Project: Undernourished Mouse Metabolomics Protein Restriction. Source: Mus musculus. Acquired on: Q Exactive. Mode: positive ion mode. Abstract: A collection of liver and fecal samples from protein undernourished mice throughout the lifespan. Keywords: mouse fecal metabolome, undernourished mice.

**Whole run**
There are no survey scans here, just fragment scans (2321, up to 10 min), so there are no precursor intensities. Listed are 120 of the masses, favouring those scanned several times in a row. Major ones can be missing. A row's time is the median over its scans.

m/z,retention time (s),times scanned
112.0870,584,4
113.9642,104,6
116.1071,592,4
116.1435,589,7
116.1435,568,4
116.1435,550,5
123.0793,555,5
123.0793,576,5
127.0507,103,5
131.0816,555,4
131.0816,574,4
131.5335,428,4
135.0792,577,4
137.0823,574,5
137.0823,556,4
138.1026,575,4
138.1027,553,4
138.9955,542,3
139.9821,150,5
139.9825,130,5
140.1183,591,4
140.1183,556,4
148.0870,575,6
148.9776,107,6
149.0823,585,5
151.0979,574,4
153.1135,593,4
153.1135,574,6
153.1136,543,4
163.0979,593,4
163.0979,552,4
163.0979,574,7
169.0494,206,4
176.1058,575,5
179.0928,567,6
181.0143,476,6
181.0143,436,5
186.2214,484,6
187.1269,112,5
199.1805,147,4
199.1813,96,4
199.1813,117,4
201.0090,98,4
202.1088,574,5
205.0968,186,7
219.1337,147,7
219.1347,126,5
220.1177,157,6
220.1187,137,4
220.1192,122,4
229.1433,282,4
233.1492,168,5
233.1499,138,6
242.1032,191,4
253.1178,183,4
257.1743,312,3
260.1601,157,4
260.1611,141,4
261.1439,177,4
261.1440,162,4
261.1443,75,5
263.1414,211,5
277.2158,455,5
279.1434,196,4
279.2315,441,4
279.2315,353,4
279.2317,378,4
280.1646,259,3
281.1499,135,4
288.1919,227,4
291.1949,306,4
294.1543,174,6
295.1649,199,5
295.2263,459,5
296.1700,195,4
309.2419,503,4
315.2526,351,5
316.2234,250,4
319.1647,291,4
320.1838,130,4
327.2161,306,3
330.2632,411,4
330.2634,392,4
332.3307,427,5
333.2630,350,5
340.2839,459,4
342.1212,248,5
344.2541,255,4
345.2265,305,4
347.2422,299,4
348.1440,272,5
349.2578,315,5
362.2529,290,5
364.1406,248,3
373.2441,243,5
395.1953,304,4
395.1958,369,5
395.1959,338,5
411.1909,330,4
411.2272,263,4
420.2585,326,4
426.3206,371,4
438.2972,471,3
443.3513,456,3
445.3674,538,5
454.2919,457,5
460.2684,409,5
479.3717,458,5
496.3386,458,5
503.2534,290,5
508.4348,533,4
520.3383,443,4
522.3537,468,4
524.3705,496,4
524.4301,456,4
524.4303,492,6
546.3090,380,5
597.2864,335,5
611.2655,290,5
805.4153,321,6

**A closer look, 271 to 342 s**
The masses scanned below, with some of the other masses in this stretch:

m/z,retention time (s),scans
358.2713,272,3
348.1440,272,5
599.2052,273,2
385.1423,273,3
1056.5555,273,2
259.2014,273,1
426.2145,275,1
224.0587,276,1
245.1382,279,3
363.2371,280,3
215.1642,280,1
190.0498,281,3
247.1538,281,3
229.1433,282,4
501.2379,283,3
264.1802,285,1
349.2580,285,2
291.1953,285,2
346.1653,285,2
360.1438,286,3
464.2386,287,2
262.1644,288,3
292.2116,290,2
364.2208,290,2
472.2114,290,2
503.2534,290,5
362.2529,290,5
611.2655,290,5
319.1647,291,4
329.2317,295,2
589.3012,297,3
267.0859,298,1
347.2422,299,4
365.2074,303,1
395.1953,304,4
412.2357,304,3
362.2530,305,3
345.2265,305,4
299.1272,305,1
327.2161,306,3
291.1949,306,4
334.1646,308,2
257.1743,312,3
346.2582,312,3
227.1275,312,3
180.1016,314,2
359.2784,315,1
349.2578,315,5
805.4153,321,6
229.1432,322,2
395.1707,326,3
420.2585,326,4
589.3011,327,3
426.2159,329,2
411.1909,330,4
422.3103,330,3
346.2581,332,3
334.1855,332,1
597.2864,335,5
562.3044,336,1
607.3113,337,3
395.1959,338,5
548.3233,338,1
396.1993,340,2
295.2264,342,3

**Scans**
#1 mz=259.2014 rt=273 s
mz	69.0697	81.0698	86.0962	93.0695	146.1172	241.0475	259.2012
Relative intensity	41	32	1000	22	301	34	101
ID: Ion C13H27N2O3+, likely [M+H]+ of C13H26N2O3; structure open. (p = 0.99). Likely class: Carboxylic acids and derivatives.
Peaks:
  69.0697 C5H9+
  86.0962 C5H12N+
  146.1172 C7H16NO2+
  259.2012 precursor

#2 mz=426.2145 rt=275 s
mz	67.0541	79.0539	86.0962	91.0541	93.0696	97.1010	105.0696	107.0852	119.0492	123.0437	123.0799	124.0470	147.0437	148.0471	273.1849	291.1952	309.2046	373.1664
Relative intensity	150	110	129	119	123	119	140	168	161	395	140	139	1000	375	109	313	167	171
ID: Small ions: 123.0437 C7H7O2+, 107.0852 C8H11+, 105.0696 C8H9+, 97.1010 C7H13+, 93.0696 C7H9+, 91.0541 C7H7+, 86.0962 C5H12N+, 79.0539 C6H7+, 67.0541 C5H7+. Formula: undetermined. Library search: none.

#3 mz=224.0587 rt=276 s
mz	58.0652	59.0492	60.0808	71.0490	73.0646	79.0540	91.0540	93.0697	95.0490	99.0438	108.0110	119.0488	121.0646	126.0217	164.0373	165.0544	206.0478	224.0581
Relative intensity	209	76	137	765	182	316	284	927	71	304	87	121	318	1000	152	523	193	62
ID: Ion C7H14NO5S+, likely [M+H]+ of C7H13NO5S; structure open. (p = 0.92).
Peaks:
  58.0652 C3H8N+
  59.0492 C3H7O+
  60.0808 C3H10N+
  71.0490 C4H7O+
  73.0646 C4H9O+
  79.0540 C6H7+
  91.0540 C7H7+
  93.0697 C7H9+
  95.0490 C6H7O+
  99.0438 C5H7O2+
  108.0110 C2H6NO2S+
  126.0217 C2H8NO3S+
  164.0373 C5H10NO3S+
  206.0478 C7H12NO4S+
  224.0581 precursor

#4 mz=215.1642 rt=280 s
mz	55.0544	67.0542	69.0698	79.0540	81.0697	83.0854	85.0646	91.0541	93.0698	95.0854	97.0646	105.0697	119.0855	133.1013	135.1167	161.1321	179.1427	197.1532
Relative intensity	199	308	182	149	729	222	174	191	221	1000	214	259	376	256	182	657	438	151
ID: Ion C12H23O3+, likely [M+H]+ of C12H22O3; structure open. (p = 0.86).
Peaks:
  55.0544 C4H7+
  67.0542 C5H7+
  69.0698 C5H9+
  79.0540 C6H7+
  81.0697 C6H9+
  83.0854 C6H11+
  85.0646 C5H9O+
  91.0541 C7H7+
  93.0698 C7H9+
  95.0854 C7H11+
  97.0646 C6H9O+
  105.0697 C8H9+
  119.0855 C9H11+
  133.1013 C10H13+
  135.1167 C10H15+
  161.1321 C12H17+
  179.1427 C12H19O+
  197.1532 C12H21O2+

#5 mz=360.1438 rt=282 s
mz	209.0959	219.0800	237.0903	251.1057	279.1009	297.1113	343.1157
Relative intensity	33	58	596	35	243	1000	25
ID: Composition C19H22NO6+; not identified further. (p = 0.99).
Peaks:
  219.0800 C16H11O+
  237.0903 C16H13O2+
  279.1009 C18H15O3+
  297.1113 C18H17O4+

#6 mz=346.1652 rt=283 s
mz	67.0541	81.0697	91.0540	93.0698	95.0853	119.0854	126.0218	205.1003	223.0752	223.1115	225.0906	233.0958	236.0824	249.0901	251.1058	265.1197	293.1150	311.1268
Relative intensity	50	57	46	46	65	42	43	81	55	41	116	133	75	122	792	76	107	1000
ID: Ion C19H24NO5+, likely [M+NH4]+ of C19H20O5; structure open. (p = 0.86).
Peaks:
  67.0541 C5H7+
  81.0697 C6H9+
  91.0540 C7H7+
  93.0698 C7H9+
  95.0853 C7H11+
  119.0854 C9H11+
  205.1003 C16H13+
  223.1115 C16H15O+
  225.0906 C15H13O2+
  233.0958 C17H13O+
  249.0901 C17H13O2+
  251.1058 C17H15O2+
  311.1268 C19H19O4+

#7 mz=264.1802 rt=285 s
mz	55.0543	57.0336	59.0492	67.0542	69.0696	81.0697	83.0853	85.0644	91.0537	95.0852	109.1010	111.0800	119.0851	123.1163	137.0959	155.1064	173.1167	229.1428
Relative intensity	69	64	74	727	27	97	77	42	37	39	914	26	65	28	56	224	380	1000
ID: Tentatively the lipid MG 9:1;O (C12H22O5, [M+NH4]+). (p = 0.56).
Peaks:
  55.0543 C4H7+
  57.0336 C3H5O+
  59.0492 C3H7O+
  67.0542 C5H7+
  81.0697 C6H9+
  83.0853 C6H11+
  85.0644 C5H9O+
  109.1010 C8H13+
  119.0851 C9H11+
  137.0959 C9H13O+
  155.1064 C9H15O2+
  173.1167 C9H17O3+
  229.1428 C12H21O4+

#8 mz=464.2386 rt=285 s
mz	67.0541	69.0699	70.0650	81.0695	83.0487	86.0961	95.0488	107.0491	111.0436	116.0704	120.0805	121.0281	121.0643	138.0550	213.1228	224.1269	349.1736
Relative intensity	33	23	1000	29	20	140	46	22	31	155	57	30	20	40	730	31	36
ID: Small ions: 120.0805 C8H10N+, 116.0704 C5H10NO2+, 86.0961 C5H12N+, 70.0650 C4H8N+. Commonly read as 70.0650 (proline immonium), though other structures fit. Tentative formulas, best first: C23H34N3O7+, score 0.45. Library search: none.

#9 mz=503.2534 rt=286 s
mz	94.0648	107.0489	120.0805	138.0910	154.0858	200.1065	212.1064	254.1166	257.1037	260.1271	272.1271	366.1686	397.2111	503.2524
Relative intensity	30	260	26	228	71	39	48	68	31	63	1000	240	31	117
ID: Ion formula probably C30H35N2O5+. (p = 0.64).
Peaks:
  107.0489 C7H7O+
  138.0910 C8H12NO+
  154.0858 C8H12NO2+
  212.1064 C14H14NO+
  254.1166 C16H16NO2+
  260.1271 C15H18NO3+
  272.1271 C16H18NO3+
  366.1686 C22H24NO4+
  503.2524 precursor

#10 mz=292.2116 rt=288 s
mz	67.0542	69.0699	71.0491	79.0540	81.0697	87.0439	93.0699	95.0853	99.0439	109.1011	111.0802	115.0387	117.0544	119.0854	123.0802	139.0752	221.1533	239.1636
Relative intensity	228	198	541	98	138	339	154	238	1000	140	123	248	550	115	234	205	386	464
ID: Tentatively the lipid FA 14:1;O3 (C14H26O5, [M+NH4]+). (p = 0.72).
Peaks:
  67.0542 C5H7+
  69.0699 C5H9+
  71.0491 C4H7O+
  79.0540 C6H7+
  81.0697 C6H9+
  87.0439 C4H7O2+
  93.0699 C7H9+
  95.0853 C7H11+
  99.0439 C5H7O2+
  109.1011 C8H13+
  111.0802 C7H11O+
  115.0387 C5H7O3+
  117.0544 C5H9O3+
  119.0854 C9H11+
  123.0802 C8H11O+
  139.0752 C8H11O2+
  221.1533 C14H21O2+
  239.1636 C14H23O3+

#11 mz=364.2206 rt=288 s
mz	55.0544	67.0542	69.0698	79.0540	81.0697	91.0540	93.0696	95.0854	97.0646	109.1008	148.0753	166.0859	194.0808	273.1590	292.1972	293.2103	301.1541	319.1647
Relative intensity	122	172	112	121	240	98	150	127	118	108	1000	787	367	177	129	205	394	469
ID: Small ions: 109.1008 C8H13+, 97.0646 C6H9O+, 95.0854 C7H11+, 93.0696 C7H9+, 91.0540 C7H7+, 81.0697 C6H9+, 79.0540 C6H7+, 69.0698 C5H9+, 67.0542 C5H7+, 55.0544 C4H7+. Formula: undetermined. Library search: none.

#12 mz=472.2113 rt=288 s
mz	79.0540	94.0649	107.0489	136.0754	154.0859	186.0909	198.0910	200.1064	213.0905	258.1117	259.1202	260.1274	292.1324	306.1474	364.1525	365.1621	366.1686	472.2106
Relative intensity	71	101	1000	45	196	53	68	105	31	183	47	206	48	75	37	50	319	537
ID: Tentative formulas, best first: C29H30NO5+, score 0.77. Top candidate: [M+H]+ of C29H29NO5. Under C29H30NO5+: fragments: 366.1686 C22H24NO4+, 306.1474 C20H20NO2+, 292.1324 C19H18NO2+, 260.1274 C15H18NO3+, 258.1117 C15H16NO3+, 200.1064 C13H14NO+, 198.0910 C13H12NO+, 186.0909 C12H12NO+, 154.0859 C8H12NO2+, 136.0754 C8H10NO+, 107.0489 C7H7O+, 94.0649 C6H8N+, 79.0540 C6H7+. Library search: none.

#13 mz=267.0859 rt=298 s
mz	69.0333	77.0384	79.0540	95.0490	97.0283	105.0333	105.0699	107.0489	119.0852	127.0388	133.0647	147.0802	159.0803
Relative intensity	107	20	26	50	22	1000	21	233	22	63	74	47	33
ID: Composition C13H15O6+; not identified further. (p = 0.95).
Peaks:
  69.0333 C4H5O+
  95.0490 C6H7O+
  105.0333 C7H5O+
  107.0489 C7H7O+
  127.0388 C6H7O3+
  133.0647 C9H9O+
  147.0802 C10H11O+

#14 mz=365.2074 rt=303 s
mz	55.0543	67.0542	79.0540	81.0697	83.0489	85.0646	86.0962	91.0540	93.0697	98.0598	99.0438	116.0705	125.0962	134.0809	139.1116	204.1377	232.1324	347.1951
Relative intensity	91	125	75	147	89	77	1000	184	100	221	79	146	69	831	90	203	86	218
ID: Best formula C19H28N2O5 as [M+H]+; not identified further.
Peaks:
  55.0543 C4H7+
  67.0542 C5H7+
  79.0540 C6H7+
  81.0697 C6H9+
  83.0489 C5H7O+
  85.0646 C5H9O+
  86.0962 C5H12N+
  91.0540 C7H7+
  93.0697 C7H9+
  98.0598 C5H8NO+
  99.0438 C5H7O2+
  116.0705 C5H10NO2+
  125.0962 C8H13O+
  134.0809 C5H12NO3+
  139.1116 C9H15O+
  204.1377 C13H18NO+
  232.1324 C14H18NO2+
  347.1951 C19H27N2O4+

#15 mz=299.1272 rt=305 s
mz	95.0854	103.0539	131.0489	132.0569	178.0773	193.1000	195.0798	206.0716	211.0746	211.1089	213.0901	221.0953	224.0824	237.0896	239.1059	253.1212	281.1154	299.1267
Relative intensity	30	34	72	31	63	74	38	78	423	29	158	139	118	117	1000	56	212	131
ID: Composition C18H19O4+; not identified further. (p = 1.00).
Peaks:
  131.0489 C9H7O+
  193.1000 C15H13+
  211.0746 C14H11O2+
  213.0901 C14H13O2+
  221.0953 C16H13O+
  224.0824 C15H12O2+•
  237.0896 C16H13O2+
  239.1059 C16H15O2+
  253.1212 C17H17O2+
  281.1154 C18H17O3+
  299.1267 precursor

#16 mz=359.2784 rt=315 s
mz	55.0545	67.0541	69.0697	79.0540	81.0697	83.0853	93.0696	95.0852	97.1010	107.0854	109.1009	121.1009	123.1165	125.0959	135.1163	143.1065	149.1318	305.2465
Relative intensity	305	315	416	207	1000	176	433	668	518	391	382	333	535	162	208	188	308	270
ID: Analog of FA 18:1;O2; mass difference +44.0262, +C2H4O. Likely C20H38O5, observed as [M+H]+. Treat the relationship as a lead only.
Peaks:
  55.0545 C4H7+
  67.0541 C5H7+
  69.0697 C5H9+
  79.0540 C6H7+
  81.0697 C6H9+
  83.0853 C6H11+
  93.0696 C7H9+
  95.0852 C7H11+
  97.1010 C7H13+
  107.0854 C8H11+
  109.1009 C8H13+
  121.1009 C9H13+
  123.1165 C9H15+
  125.0959 C8H13O+
  135.1163 C10H15+
  149.1318 C11H17+
  305.2465 C20H33O2+

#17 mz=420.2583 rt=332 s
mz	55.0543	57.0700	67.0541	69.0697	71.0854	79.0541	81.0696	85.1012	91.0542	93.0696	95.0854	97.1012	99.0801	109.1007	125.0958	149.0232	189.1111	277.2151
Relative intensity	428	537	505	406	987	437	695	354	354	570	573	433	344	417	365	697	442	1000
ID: Ion C20H38NO8+, likely [M+NH4]+ of C20H34O8; structure open. (p = 0.86).
Peaks:
  55.0543 C4H7+
  57.0700 C4H9+
  67.0541 C5H7+
  69.0697 C5H9+
  71.0854 C5H11+
  79.0541 C6H7+
  81.0696 C6H9+
  85.1012 C6H13+
  91.0542 C7H7+
  93.0696 C7H9+
  95.0854 C7H11+
  97.1012 C7H13+
  99.0801 C6H11O+
  109.1007 C8H13+
  125.0958 C8H13O+
  149.0232 C8H5O3+
  189.1111 C9H17O4+
  277.2151 C18H29O2+
Ranked candidates for C20H34O8 [M+NH4]+:
  15% 5S-HETE di-endoperoxide, CCCCCC(O)CCC1OOC(C=CC(O)CCCC(=O)O)C2CC1OO2
  85% none of these

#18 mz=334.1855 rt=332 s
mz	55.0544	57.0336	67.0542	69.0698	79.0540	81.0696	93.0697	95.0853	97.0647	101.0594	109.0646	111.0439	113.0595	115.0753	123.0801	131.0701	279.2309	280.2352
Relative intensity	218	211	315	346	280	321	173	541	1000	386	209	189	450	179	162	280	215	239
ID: Ion C15H28NO7+, likely [M+NH4]+ of C15H24O7; structure open. (p = 0.89).
Peaks:
  55.0544 C4H7+
  57.0336 C3H5O+
  67.0542 C5H7+
  69.0698 C5H9+
  79.0540 C6H7+
  81.0696 C6H9+
  93.0697 C7H9+
  95.0853 C7H11+
  97.0647 C6H9O+
  101.0594 C5H9O2+
  109.0646 C7H9O+
  111.0439 C6H7O2+
  113.0595 C6H9O2+
  115.0753 C6H11O2+
  123.0801 C8H11O+
  131.0701 C6H11O3+
Ranked candidates for C15H24O7 [M+NH4]+:
  11% CC1(C)OCC(C2OC(C)(C)OC2C2OC(C)(C)OC2=O)O1
  89% none of these

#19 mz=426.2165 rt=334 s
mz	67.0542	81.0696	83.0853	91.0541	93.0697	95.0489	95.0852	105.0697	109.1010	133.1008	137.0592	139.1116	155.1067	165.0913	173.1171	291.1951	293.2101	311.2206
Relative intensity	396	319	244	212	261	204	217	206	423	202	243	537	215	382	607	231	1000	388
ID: Small ions: 173.1171 C9H17O3+, 165.0913 C10H13O2+, 155.1067 C9H15O2+, 139.1116 C9H15O+, 133.1008 C10H13+, 109.1010 C8H13+, 105.0697 C8H9+, 95.0852 C7H11+, 95.0489 C6H7O+, 93.0697 C7H9+, 91.0541 C7H7+, 83.0853 C6H11+, 81.0696 C6H9+, 67.0542 C5H7+. Commonly read as 91.0541 (benzyl or tropylium), though other structures fit. Formula: undetermined. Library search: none.

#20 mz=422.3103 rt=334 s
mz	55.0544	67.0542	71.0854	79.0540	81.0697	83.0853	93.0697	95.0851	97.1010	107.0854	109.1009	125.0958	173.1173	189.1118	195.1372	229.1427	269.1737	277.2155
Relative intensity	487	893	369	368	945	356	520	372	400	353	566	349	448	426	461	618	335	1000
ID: Likely the lipid MG 18:1;O3 (C21H40O7, [M+NH4]+). (p = 0.82).
Peaks:
  55.0544 C4H7+
  67.0542 C5H7+
  71.0854 C5H11+
  79.0540 C6H7+
  81.0697 C6H9+
  83.0853 C6H11+
  93.0697 C7H9+
  95.0851 C7H11+
  97.1010 C7H13+
  107.0854 C8H11+
  109.1009 C8H13+
  125.0958 C8H13O+
  173.1173 C9H17O3+
  189.1118 C9H17O4+
  195.1372 C12H19O2+
  229.1427 C12H21O4+
  277.2155 C18H29O2+

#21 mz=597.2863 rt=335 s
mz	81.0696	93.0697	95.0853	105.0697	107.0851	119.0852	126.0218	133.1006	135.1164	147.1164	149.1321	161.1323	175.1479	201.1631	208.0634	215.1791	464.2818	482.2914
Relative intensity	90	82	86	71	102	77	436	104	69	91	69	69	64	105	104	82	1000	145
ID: Composition C26H49N2O9S2+; not identified further.

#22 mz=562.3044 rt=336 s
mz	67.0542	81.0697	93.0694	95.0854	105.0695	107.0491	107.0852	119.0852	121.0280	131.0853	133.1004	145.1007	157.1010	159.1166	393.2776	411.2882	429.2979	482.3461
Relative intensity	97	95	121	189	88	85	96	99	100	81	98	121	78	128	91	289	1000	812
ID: Ion formula probably C27H48NO9S+. (p = 0.76).
Peaks:
  67.0542 C5H7+
  81.0697 C6H9+
  93.0694 C7H9+
  95.0854 C7H11+
  105.0695 C8H9+
  107.0491 C7H7O+
  107.0852 C8H11+
  119.0852 C9H11+
  121.0280 C7H5O2+
  131.0853 C10H11+
  133.1004 C10H13+
  145.1007 C11H13+
  157.1010 C12H13+
  159.1166 C12H15+
  482.3461 C27H48NO6+

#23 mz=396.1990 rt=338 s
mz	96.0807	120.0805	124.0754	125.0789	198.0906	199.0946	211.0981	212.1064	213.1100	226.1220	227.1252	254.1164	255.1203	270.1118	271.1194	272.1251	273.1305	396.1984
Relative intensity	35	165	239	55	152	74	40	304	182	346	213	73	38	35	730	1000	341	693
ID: Small ions: 124.0754 C7H10NO+, 120.0805 C8H10N+. Commonly read as 120.0805 (phenylalanine immonium), though other structures fit. Formula: undetermined. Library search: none.

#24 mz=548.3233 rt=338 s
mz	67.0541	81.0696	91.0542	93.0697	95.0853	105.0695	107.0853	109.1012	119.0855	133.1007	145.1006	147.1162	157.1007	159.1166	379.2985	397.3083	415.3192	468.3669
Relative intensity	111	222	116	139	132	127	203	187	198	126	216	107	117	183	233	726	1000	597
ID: Composition C27H50NO8S+; not identified further. (p = 1.00). Likely class: Steroids and steroid derivatives.
Peaks:
  67.0541 C5H7+
  81.0696 C6H9+
  91.0542 C7H7+
  93.0697 C7H9+
  95.0853 C7H11+
  105.0695 C8H9+
  107.0853 C8H11+
  109.1012 C8H13+
  119.0855 C9H11+
  133.1007 C10H13+
  145.1006 C11H13+
  147.1162 C11H15+
  157.1007 C12H13+
  159.1166 C12H15+
  468.3669 C27H50NO5+

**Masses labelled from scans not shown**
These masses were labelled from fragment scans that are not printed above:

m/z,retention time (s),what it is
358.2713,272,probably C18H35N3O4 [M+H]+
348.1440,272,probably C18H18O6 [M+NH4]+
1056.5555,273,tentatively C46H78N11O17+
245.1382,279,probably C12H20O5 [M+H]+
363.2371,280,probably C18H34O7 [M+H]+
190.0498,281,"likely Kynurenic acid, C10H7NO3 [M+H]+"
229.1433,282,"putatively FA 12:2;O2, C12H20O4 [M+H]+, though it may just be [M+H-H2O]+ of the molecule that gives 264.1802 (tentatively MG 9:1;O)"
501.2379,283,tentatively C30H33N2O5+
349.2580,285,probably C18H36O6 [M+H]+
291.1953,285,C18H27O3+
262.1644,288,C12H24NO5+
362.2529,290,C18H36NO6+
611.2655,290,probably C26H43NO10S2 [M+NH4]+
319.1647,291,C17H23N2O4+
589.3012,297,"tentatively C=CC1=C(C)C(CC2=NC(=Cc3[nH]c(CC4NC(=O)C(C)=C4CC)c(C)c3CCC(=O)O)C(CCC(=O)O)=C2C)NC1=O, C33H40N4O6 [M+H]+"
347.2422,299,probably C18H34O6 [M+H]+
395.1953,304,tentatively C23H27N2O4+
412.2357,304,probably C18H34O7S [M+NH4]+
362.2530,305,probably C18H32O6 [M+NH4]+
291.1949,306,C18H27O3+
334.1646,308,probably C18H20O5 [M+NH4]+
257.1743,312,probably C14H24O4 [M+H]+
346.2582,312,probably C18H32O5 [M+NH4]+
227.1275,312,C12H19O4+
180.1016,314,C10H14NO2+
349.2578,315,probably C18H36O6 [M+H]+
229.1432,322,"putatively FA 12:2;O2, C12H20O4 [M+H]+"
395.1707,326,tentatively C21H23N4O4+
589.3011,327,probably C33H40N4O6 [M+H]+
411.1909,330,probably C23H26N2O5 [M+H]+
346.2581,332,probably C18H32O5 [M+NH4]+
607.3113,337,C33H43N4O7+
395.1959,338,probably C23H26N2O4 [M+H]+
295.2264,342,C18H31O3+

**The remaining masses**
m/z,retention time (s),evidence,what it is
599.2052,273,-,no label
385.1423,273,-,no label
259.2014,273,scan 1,probably C13H26N2O3 [M+H]+
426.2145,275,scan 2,no label
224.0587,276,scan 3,probably C7H13NO5S [M+H]+
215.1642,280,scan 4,probably C12H22O3 [M+H]+
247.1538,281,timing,probably [M+H]+ of the molecule that gives 264.1802 (tentatively MG 9:1;O)
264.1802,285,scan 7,"tentatively MG 9:1;O, C12H22O5 [M+NH4]+"
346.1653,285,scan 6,probably C19H20O5 [M+NH4]+
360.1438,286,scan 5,C19H22NO6+
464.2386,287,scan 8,no label
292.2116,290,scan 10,"tentatively FA 14:1;O3, C14H26O5 [M+NH4]+"
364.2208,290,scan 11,no label
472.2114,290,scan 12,no label
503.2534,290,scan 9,tentatively C30H35N2O5+
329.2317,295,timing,probably [M+H-H2O]+ of the molecule that gives 347.2422 (C18H34O6)
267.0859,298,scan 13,C13H15O6+
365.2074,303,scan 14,probably C19H28N2O5 [M+H]+
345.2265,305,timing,probably [M+H]+ of the molecule that gives 362.2530 (C18H32O6)
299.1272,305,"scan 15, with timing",probably [M+H-H2O]+ of the molecule that gives 334.1646 (C18H20O5)
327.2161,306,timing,probably [M+H-H2O]+ of the molecule that gives 362.2530 (C18H32O6)
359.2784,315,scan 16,probably C20H38O5 [M+H]+
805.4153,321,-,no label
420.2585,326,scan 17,probably C20H34O8 [M+NH4]+
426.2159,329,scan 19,no label
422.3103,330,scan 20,"likely MG 18:1;O3, C21H40O7 [M+NH4]+"
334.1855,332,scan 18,probably C15H24O7 [M+NH4]+
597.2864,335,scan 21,probably C26H49N2O9S2+
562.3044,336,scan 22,tentatively C27H48NO9S+
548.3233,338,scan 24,C27H50NO8S+
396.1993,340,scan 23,no label

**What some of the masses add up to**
- At 285 s, 2 masses probably come from one molecule, tentatively MG 9:1;O (C12H22O5): 264.1802 [M+NH4]+ and 247.1538 [M+H]+.
- At 299 s, 2 masses probably come from one molecule, C18H34O6: 347.2422 [M+H]+ and 329.2317 [M+H-H2O]+.
- At 305 s, 3 masses probably come from one molecule, C18H32O6: 362.2530 [M+NH4]+, 345.2265 [M+H]+ and 327.2161 [M+H-H2O]+.
- At 308 s, 2 masses probably come from one molecule, C18H20O5: 334.1646 [M+NH4]+ and 299.1272 [M+H-H2O]+.